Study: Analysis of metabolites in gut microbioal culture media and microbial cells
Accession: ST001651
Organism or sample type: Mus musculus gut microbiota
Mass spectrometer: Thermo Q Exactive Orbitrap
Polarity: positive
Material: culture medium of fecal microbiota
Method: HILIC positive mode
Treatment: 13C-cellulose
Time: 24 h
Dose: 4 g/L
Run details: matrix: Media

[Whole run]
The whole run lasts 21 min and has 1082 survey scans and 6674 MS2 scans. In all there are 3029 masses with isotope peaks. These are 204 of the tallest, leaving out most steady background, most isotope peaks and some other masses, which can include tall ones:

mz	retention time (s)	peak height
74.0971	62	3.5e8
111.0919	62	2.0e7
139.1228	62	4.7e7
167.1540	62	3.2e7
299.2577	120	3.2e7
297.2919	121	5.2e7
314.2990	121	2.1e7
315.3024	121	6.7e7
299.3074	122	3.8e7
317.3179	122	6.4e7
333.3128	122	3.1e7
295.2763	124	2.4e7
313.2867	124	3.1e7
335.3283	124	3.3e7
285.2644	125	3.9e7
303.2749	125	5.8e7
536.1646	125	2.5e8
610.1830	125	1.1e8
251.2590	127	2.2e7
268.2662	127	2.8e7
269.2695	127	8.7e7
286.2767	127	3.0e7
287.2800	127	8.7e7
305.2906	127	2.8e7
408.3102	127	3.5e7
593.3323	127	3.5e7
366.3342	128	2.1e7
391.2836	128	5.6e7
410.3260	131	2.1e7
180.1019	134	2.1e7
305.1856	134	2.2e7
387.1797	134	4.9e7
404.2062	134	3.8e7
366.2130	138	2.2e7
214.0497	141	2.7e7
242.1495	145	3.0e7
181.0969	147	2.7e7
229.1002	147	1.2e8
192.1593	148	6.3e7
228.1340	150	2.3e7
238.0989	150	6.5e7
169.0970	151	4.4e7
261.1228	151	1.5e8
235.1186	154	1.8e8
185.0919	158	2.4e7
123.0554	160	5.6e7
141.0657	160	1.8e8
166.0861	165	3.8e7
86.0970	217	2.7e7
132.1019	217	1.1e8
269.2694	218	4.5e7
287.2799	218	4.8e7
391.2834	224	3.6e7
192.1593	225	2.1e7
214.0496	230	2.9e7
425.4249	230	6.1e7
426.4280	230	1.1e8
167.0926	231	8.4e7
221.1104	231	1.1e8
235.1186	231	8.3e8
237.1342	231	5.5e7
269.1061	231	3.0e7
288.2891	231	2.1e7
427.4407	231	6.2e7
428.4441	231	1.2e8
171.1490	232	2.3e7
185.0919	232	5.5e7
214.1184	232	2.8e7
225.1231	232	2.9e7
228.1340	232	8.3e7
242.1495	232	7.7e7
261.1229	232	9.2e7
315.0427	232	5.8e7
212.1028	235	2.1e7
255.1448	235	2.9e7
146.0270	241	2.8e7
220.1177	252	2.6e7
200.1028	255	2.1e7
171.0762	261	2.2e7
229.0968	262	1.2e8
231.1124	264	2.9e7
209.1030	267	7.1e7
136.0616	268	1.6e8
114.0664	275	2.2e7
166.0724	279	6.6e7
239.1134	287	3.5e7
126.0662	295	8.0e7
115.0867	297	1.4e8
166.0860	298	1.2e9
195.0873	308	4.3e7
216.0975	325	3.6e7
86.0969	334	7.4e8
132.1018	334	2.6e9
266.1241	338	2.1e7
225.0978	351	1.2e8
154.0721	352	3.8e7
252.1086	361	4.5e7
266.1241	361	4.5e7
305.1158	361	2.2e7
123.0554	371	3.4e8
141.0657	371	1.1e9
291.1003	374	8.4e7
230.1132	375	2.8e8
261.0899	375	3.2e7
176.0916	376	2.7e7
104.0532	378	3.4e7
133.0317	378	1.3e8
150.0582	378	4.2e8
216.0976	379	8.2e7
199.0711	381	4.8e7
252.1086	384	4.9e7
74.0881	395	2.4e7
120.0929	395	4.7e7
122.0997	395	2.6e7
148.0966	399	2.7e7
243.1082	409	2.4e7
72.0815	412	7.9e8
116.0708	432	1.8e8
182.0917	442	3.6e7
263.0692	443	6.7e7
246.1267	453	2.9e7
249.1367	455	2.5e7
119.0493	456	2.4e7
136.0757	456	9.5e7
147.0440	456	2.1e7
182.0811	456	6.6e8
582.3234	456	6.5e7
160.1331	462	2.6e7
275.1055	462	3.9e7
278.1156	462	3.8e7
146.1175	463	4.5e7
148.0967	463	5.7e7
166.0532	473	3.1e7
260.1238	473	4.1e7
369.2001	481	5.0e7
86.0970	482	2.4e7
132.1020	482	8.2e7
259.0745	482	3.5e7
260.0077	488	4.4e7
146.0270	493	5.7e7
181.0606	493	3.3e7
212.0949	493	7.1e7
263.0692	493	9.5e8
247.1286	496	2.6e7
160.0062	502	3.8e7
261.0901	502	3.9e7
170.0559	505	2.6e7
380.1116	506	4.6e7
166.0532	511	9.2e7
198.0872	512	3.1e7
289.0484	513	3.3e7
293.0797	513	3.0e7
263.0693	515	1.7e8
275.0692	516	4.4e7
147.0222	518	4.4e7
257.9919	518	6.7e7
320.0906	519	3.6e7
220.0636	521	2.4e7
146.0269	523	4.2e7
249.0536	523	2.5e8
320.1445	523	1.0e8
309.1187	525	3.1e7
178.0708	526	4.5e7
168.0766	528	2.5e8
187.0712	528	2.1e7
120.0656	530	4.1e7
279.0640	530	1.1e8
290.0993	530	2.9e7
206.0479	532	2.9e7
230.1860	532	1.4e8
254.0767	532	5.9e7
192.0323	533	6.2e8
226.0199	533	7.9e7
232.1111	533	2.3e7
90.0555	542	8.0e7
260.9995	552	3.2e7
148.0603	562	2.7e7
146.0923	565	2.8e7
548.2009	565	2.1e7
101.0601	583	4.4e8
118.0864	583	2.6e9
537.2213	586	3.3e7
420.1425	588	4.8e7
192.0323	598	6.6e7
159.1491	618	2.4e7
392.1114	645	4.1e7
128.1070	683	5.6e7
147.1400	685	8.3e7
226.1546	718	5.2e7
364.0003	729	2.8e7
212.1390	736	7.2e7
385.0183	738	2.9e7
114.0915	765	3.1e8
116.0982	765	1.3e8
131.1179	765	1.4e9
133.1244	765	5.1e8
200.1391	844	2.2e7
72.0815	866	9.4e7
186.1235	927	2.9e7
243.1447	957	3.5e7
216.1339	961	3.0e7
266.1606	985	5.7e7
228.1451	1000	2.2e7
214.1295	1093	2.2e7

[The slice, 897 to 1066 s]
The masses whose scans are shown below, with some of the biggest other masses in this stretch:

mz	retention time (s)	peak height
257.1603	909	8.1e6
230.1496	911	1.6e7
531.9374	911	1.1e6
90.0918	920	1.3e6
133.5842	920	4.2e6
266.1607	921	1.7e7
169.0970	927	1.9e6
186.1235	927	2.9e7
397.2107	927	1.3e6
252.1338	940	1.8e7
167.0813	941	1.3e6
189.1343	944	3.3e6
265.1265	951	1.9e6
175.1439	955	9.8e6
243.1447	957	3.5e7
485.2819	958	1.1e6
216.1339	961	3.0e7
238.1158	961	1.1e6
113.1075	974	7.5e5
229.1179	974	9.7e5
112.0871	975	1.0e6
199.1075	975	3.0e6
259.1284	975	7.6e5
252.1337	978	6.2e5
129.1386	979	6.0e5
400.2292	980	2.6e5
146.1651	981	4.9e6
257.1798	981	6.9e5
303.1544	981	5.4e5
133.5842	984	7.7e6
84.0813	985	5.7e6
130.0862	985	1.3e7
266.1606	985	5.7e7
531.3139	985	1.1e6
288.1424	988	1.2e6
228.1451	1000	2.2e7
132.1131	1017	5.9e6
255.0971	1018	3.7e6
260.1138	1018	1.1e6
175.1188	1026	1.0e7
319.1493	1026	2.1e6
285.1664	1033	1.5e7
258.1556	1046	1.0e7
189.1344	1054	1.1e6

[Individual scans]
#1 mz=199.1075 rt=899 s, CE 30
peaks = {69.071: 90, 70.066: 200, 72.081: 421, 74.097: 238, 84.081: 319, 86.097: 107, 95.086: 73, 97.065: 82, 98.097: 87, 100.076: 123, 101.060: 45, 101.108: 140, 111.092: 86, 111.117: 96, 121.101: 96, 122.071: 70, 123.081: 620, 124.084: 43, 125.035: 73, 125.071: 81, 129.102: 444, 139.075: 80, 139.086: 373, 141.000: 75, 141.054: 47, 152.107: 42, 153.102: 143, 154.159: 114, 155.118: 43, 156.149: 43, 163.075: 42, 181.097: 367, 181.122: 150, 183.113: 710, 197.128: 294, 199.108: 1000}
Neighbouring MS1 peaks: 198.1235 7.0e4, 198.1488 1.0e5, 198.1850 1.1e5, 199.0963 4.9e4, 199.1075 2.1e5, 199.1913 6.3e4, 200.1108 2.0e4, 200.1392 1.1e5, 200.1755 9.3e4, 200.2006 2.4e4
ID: Ion formula C9H15N2O3+; adduct and structure open. Confidence 0.99.
Peak formulas, by exact mass:
199.108 C9H15N2O3+ precursor
181.097 C9H13N2O2+ loss of H2O
155.118 C8H15N2O+ loss of CO2
153.102 C8H13N2O+ loss of CH2O2
141.054 C7H9O3+ loss of C2H6N2
139.086 C7H11N2O+ loss of C2H4O2
139.075 C8H11O2+ loss of CH4N2O
129.102 C6H13N2O+ loss of C3H2O2
125.071 C6H9N2O+ loss of C3H6O2
125.035 C5H5N2O2+ loss of C4H10O
123.081 C8H11O+ loss of CH4N2O2
111.117 C8H15+ loss of CN2O3
111.092 C6H11N2+ loss of C3H4O3
101.108 C5H13N2+ loss of C4H2O3
101.060 C5H9O2+ loss of C4H6N2O
100.076 C5H10NO+ loss of C4H5NO2
98.097 C6H12N+
97.065 C6H9O+
95.086 C7H11+
86.097 C5H12N+
84.081 C5H10N+
74.097 C4H12N+
72.081 C4H10N+
70.066 C4H8N+
69.071 C5H9+

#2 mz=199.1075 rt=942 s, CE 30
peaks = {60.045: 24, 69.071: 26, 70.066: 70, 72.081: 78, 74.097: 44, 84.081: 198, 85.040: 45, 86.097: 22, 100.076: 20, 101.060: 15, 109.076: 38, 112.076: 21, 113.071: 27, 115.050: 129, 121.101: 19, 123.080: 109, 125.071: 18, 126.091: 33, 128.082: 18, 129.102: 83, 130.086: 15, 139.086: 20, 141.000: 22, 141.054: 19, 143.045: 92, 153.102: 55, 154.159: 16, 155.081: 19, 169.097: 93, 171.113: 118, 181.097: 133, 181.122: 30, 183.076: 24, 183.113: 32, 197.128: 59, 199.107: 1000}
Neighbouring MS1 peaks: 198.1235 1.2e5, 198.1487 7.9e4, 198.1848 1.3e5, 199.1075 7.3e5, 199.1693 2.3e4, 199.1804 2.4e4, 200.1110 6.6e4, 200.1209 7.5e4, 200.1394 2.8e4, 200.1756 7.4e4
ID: Ion formula C9H15N2O3+; adduct and structure open. Confidence 0.99.
Peak formulas, by exact mass:
199.107 C9H15N2O3+ precursor
183.076 C8H11N2O3+ loss of CH4
181.097 C9H13N2O2+ loss of H2O
171.113 C8H15N2O2+ loss of CO
169.097 C8H13N2O2+ loss of CH2O
155.081 C7H11N2O2+ loss of C2H4O
153.102 C8H13N2O+ loss of CH2O2
143.045 C5H7N2O3+ loss of C4H8
141.054 C7H9O3+ loss of C2H6N2
139.086 C7H11N2O+ loss of C2H4O2
130.086 C6H12NO2+ loss of C3H3NO
129.102 C6H13N2O+ loss of C3H2O2
126.091 C7H12NO+ loss of C2H3NO2
125.071 C6H9N2O+ loss of C3H6O2
123.080 C8H11O+ loss of CH4N2O2
115.050 C4H7N2O2+ loss of C5H8O
113.071 C5H9N2O+ loss of C4H6O2
112.076 C6H10NO+ loss of C3H5NO2
109.076 C6H9N2+ loss of C3H6O3
101.060 C5H9O2+ loss of C4H6N2O
100.076 C5H10NO+ loss of C4H5NO2
86.097 C5H12N+
85.040 C3H5N2O+
84.081 C5H10N+
74.097 C4H12N+
72.081 C4H10N+
70.066 C4H8N+
69.071 C5H9+
60.045 C2H6NO+

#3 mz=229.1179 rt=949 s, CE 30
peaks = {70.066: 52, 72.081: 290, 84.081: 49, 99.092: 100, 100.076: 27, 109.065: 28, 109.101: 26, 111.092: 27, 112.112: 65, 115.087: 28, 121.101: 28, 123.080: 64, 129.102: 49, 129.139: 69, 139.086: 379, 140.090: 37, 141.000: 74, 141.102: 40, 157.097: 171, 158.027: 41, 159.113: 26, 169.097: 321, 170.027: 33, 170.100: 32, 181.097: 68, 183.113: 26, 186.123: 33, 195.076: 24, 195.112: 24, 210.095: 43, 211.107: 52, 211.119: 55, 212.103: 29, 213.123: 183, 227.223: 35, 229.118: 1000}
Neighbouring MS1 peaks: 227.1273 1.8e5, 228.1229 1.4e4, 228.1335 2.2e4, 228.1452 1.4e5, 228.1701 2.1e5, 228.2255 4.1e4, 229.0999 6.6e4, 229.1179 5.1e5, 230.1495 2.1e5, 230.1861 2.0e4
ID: Ion formula C10H17N2O4+; adduct and structure open. Confidence 0.93.
Peak formulas, by exact mass:
229.118 C10H17N2O4+ precursor
211.107 C10H15N2O3+ loss of H2O
195.076 C9H11N2O3+
183.113 C9H15N2O2+ loss of CH2O2
181.097 C9H13N2O2+ loss of CH4O2
169.097 C8H13N2O2+ loss of C2H4O2
159.113 C7H15N2O2+ loss of C3H2O2
157.097 C7H13N2O2+ loss of C3H4O2
141.102 C7H13N2O+ loss of C3H4O3
139.086 C7H11N2O+ loss of C3H6O3
129.139 C7H17N2+ loss of C3O4
129.102 C6H13N2O+
123.080 C8H11O+
121.101 C9H13+
115.087 C5H11N2O+
112.112 C7H14N+
111.092 C6H11N2+
109.101 C8H13+
109.065 C7H9O+
100.076 C5H10NO+
99.092 C5H11N2+
84.081 C5H10N+
72.081 C4H10N+
70.066 C4H8N+

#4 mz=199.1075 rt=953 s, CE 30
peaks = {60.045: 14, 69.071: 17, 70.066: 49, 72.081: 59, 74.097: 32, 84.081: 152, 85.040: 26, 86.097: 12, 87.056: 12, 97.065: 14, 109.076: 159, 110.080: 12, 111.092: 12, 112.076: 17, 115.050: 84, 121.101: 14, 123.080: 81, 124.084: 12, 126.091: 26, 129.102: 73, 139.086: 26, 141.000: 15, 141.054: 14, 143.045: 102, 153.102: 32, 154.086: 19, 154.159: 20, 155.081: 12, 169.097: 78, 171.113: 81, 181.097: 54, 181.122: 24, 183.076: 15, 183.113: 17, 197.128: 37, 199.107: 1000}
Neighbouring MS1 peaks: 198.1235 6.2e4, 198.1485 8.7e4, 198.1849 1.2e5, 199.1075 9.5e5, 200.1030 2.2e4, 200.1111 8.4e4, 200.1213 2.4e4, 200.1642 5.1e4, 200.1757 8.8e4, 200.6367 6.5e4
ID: Ion formula C9H15N2O3+; adduct and structure open. Confidence 0.98.
Peak formulas, by exact mass:
199.107 C9H15N2O3+ precursor
183.076 C8H11N2O3+ loss of CH4
181.097 C9H13N2O2+ loss of H2O
171.113 C8H15N2O2+ loss of CO
169.097 C8H13N2O2+ loss of CH2O
155.081 C7H11N2O2+ loss of C2H4O
154.086 C8H12NO2+ loss of CH3NO
153.102 C8H13N2O+ loss of CH2O2
143.045 C5H7N2O3+ loss of C4H8
141.054 C7H9O3+ loss of C2H6N2
139.086 C7H11N2O+ loss of C2H4O2
129.102 C6H13N2O+ loss of C3H2O2
126.091 C7H12NO+ loss of C2H3NO2
123.080 C8H11O+ loss of CH4N2O2
115.050 C4H7N2O2+ loss of C5H8O
112.076 C6H10NO+ loss of C3H5NO2
111.092 C6H11N2+ loss of C3H4O3
109.076 C6H9N2+ loss of C3H6O3
97.065 C6H9O+
87.056 C3H7N2O+
86.097 C5H12N+
85.040 C3H5N2O+
84.081 C5H10N+
74.097 C4H12N+
72.081 C4H10N+
70.066 C4H8N+
69.071 C5H9+
60.045 C2H6NO+

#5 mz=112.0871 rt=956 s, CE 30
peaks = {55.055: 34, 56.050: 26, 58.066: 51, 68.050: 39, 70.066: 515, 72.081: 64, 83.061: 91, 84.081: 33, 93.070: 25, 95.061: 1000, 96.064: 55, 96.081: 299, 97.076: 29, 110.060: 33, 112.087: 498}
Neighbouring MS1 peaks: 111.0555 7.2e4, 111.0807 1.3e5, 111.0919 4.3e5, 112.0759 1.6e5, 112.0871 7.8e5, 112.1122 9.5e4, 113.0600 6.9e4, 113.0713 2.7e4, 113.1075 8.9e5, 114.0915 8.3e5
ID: Ion formula C5H10N3+; adduct and structure open. Confidence 1.00.
Peak formulas, by exact mass:
112.087 C5H10N3+ precursor
95.061 C5H7N2+ loss of NH3
83.061 C4H7N2+ loss of CH3N
72.081 C4H10N+ loss of CN2
70.066 C4H8N+ loss of CH2N2
58.066 C3H8N+ loss of C2H2N2

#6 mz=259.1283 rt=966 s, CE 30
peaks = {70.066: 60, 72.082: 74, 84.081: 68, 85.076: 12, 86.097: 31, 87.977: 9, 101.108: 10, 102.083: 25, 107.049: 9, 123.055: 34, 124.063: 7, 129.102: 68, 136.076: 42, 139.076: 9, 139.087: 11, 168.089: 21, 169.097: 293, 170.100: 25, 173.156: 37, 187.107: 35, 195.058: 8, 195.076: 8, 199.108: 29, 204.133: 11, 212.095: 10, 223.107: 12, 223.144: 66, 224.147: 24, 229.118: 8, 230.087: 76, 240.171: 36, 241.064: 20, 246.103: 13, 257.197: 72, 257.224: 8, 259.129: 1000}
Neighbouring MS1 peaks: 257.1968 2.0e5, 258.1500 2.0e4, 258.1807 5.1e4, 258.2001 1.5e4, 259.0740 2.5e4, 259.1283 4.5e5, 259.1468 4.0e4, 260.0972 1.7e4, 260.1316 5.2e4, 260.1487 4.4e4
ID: Formula candidates: C11H19N2O5+, score 0.22. Low-mass fragments fit 86.097 C5H12N+, 84.081 C5H10N+, 72.082 C4H10N+, 70.066 C4H8N+.

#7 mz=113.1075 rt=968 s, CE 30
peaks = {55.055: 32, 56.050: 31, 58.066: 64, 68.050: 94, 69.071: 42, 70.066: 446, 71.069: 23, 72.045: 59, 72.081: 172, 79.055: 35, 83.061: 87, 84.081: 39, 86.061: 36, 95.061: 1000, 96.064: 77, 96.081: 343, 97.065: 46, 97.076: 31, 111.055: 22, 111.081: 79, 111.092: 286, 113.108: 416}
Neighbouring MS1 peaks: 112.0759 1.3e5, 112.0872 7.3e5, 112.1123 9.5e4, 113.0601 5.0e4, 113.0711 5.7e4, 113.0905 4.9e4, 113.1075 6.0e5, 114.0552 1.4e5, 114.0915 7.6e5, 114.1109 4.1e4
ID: Likely formula C6H12N2 ([M+H]+, ion C6H13N2+).

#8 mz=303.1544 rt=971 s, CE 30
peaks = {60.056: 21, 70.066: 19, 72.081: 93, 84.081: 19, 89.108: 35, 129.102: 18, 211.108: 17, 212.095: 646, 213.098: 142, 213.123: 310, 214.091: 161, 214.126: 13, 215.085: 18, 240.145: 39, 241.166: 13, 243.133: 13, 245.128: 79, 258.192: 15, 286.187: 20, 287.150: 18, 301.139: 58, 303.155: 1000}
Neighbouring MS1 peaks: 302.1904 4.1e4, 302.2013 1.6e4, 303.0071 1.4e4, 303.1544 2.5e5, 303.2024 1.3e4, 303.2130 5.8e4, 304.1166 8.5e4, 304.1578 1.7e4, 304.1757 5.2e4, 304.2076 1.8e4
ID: Formula candidates: C13H23N2O6+, score 0.84. The first would be C13H22N2O6 as [M+H]+. Assuming C13H23N2O6+: assigned product ions: 213.123 C10H17N2O3+, 89.108 C4H13N2+, 72.081 C4H10N+.

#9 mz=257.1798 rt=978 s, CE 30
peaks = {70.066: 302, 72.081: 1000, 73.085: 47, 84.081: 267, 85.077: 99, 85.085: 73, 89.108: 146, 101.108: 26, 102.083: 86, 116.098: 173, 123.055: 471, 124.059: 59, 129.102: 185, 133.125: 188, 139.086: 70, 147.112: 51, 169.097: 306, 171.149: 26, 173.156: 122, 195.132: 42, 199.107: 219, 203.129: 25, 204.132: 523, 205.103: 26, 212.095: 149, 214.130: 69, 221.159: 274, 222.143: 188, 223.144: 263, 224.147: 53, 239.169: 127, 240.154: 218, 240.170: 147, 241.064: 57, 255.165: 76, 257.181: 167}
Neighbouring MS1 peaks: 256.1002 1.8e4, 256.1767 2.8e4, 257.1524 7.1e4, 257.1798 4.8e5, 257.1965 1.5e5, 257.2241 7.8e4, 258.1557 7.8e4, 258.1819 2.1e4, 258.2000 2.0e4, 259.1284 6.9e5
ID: Losses from the precursor: NH3 to 240.154, H2O to 239.169, H2O + NH3 to 222.143, 2 H2O to 221.159. Low-mass fragments fit 89.108 C4H13N2+, 85.077 C4H9N2+, 84.081 C5H10N+, 72.081 C4H10N+, 70.066 C4H8N+.

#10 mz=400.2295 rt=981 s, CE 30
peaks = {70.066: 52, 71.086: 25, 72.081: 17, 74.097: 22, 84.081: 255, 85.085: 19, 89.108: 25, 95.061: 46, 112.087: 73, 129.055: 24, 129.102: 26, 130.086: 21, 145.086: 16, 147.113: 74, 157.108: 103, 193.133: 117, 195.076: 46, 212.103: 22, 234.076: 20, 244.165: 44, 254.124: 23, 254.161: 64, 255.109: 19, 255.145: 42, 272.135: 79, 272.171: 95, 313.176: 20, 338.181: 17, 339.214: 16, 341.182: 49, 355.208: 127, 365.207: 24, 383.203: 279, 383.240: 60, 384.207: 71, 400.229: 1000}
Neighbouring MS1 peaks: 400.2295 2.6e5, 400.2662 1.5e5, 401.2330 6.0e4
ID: Formula candidates: C16H30N7O5+, score 0.22. Losses from the precursor: NH3 to 383.203, CH3NO to 355.208. Low-mass fragments fit 157.108 C6H13N4O+, 147.113 C6H15N2O2+, 95.061 C5H7N2+, 89.108 C4H13N2+, 84.081 C5H10N+, 74.097 C4H12N+, 72.081 C4H10N+, 71.086 C5H11+, 70.066 C4H8N+.

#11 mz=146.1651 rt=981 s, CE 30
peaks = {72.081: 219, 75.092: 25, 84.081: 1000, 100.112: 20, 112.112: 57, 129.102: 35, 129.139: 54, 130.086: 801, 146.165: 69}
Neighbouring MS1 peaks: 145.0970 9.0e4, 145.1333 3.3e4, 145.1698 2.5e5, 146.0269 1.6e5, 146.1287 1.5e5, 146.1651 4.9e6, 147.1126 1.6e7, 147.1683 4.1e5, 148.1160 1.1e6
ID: Ion formula C7H20N3+; adduct and structure open. Some main peaks are unassigned, so the spectrum may be mixed.

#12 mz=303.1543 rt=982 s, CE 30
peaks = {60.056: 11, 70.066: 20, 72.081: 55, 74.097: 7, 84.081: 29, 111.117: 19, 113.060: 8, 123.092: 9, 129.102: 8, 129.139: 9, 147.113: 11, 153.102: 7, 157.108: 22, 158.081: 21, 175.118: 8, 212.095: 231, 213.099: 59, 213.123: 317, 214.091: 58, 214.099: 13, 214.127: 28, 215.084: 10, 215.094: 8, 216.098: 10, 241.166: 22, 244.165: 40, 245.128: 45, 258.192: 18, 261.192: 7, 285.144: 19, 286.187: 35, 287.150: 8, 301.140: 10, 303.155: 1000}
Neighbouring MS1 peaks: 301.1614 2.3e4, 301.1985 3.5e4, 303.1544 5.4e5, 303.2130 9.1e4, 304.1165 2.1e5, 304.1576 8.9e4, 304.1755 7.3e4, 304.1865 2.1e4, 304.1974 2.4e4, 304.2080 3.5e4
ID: Tentatively Mycosporine glutaminol, COC1=C(NC(CO)CCC(N)=O)CC(O)(CO)CC1=O or a related isomer (C13H22N2O6, [M+H]+). The call may need more than this one scan. Confidence 0.57.
Peak formulas, by exact mass:
303.155 C13H23N2O6+ precursor
285.144 C13H21N2O5+ loss of H2O
213.123 C10H17N2O3+ loss of C3H6O3
212.095 C13H12N2O+•
158.081 C7H12NO3+
111.117 C8H15+
84.081 C5H10N+
72.081 C4H10N+
70.066 C4H8N+
Chance of each structure for C13H22N2O6 [M+H]+:
0.45 Mycosporine glutaminol, COC1=C(NC(CO)CCC(N)=O)CC(O)(CO)CC1=O
0.05 Mycosporine-ornithine, COC1=C(NCCCC(N)C(=O)O)CC(O)(CO)CC1=O
0.50 not listed

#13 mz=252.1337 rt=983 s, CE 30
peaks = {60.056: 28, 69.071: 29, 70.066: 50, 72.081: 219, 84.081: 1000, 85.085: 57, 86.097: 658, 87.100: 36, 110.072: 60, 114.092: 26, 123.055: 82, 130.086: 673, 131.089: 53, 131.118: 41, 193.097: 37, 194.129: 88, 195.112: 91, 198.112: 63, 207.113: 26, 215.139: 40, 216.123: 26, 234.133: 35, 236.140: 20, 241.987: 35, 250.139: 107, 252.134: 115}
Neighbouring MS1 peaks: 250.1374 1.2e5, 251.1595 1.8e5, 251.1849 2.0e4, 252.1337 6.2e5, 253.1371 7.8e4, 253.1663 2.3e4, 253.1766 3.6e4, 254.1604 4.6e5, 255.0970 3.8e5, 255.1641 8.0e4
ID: Formula candidates: C12H18N3O3+, score 0.78. The first would be C12H17N3O3 as [M+H]+. Assuming C12H18N3O3+: peaks explained: 198.112 C10H16NO3+, 195.112 C10H15N2O2+, 194.129 C10H16N3O+, 131.118 C6H15N2O+, 130.086 C6H12NO2+, 123.055 C6H7N2O+, 110.072 C5H8N3+, 86.097 C5H12N+, 84.081 C5H10N+, 72.081 C4H10N+, 70.066 C4H8N+.

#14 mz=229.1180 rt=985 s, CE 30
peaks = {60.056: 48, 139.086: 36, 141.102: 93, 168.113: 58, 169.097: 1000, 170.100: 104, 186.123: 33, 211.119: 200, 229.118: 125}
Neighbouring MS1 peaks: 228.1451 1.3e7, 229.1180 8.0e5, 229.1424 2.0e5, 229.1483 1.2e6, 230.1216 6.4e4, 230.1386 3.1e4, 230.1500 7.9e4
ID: Likely formula C10H16N2O4 ([M+H]+, ion C10H17N2O4+). Confidence 0.73. The spectrum may be mixed.
Peak formulas, by exact mass:
229.118 C10H17N2O4+ precursor
169.097 C8H13N2O2+ loss of C2H4O2
141.102 C7H13N2O+ loss of C3H4O3

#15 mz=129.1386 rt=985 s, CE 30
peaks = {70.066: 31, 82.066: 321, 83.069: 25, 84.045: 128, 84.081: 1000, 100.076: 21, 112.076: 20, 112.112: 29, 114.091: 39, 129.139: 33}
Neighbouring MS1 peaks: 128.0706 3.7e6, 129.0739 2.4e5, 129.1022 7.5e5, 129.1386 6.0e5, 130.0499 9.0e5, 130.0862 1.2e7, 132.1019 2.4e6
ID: Likely formula C7H16N2 ([M+H]+, ion C7H17N2+). Confidence 0.86. The spectrum may be mixed.
Peak formulas, by exact mass:
129.139 C7H17N2+ precursor
84.081 C5H10N+ loss of C2H7N

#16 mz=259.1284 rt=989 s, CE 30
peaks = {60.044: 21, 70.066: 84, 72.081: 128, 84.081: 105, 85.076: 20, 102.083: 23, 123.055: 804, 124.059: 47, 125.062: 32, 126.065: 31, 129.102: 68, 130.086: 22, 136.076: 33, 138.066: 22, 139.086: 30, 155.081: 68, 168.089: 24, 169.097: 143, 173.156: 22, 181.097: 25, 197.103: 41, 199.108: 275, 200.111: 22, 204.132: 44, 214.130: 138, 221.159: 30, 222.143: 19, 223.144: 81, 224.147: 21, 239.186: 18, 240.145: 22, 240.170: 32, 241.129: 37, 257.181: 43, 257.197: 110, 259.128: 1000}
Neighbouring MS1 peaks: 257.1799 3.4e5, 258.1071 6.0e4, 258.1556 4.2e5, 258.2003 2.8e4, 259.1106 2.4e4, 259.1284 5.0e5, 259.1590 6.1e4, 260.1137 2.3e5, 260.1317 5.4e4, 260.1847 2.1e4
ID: Formula candidates: C11H19N2O5+, score 0.39. Losses from the precursor: C2H4O2 to 199.108. Low-mass fragments fit 84.081 C5H10N+, 72.081 C4H10N+, 70.066 C4H8N+.

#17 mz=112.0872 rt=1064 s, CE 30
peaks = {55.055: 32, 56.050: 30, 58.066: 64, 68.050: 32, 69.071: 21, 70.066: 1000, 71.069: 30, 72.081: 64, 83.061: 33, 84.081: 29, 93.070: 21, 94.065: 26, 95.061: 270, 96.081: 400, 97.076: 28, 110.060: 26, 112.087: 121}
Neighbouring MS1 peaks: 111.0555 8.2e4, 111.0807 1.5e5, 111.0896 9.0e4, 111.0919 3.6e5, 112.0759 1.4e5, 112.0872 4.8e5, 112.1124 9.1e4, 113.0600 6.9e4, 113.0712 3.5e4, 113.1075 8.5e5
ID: Ion formula probably C5H10N3+. The call may need more than this one scan. Confidence 0.68.
Peak formulas, by exact mass:
112.087 C5H10N3+ precursor
95.061 C5H7N2+ loss of NH3
72.081 C4H10N+ loss of CN2
70.066 C4H8N+ loss of CH2N2
58.066 C3H8N+ loss of C2H2N2

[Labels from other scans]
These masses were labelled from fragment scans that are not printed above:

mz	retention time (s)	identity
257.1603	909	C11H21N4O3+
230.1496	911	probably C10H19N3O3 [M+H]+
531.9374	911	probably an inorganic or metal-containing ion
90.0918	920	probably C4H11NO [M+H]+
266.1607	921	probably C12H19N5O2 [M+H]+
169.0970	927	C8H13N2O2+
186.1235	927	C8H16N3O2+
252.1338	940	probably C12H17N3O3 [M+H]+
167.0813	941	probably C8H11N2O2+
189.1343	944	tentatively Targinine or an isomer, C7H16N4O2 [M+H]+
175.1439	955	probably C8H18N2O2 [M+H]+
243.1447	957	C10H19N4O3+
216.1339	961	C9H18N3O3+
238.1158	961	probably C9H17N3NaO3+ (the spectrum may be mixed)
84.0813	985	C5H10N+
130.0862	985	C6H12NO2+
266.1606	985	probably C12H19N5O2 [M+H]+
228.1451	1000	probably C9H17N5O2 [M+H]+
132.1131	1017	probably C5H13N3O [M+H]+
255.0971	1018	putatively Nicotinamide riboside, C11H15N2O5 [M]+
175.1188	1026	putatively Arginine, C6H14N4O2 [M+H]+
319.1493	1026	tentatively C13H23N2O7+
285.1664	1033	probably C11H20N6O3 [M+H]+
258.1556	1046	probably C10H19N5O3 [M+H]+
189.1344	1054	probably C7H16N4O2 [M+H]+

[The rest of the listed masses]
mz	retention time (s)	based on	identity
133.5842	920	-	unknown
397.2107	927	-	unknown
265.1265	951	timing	probably [M+Na]+ of the molecule that gives 243.1447 (C10H18N4O3)
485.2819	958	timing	probably [2M+H]+ of the molecule that gives 243.1447 (C10H18N4O3)
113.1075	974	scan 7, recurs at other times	probably C6H12N2 [M+H]+ (perhaps background, or a peak's tail)
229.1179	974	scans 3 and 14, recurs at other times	probably C10H16N2O4 [M+H]+ (the spectrum may be mixed) (perhaps background, or a peak's tail)
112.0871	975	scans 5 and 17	C5H10N3+
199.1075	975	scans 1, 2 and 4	C9H15N2O3+
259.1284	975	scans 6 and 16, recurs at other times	unknown (perhaps background, or a peak's tail)
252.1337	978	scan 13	unknown
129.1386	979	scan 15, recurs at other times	probably C7H16N2 [M+H]+ (the spectrum may be mixed) (perhaps background, or a peak's tail)
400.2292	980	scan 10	unknown
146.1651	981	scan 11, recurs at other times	probably C7H20N3+ (the spectrum may be mixed) (perhaps background, or a peak's tail)
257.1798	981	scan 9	unknown
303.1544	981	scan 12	tentatively Mycosporine glutaminol or an isomer, C13H22N2O6 [M+H]+
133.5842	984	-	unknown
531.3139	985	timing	probably [2M+H]+ of the molecule that gives 266.1606 (C12H19N5O2)
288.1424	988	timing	probably [M+Na]+ of the molecule that gives 266.1606 (C12H19N5O2)
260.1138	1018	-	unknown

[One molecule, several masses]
- At 957 s, 3 masses probably come from one molecule, C10H18N4O3: 243.1447 [M+H]+, 265.1265 [M+Na]+ and 485.2819 [2M+H]+.
- At 985 s, 3 masses probably come from one molecule, C12H19N5O2: 266.1606 [M+H]+, 288.1424 [M+Na]+ and 531.3139 [2M+H]+.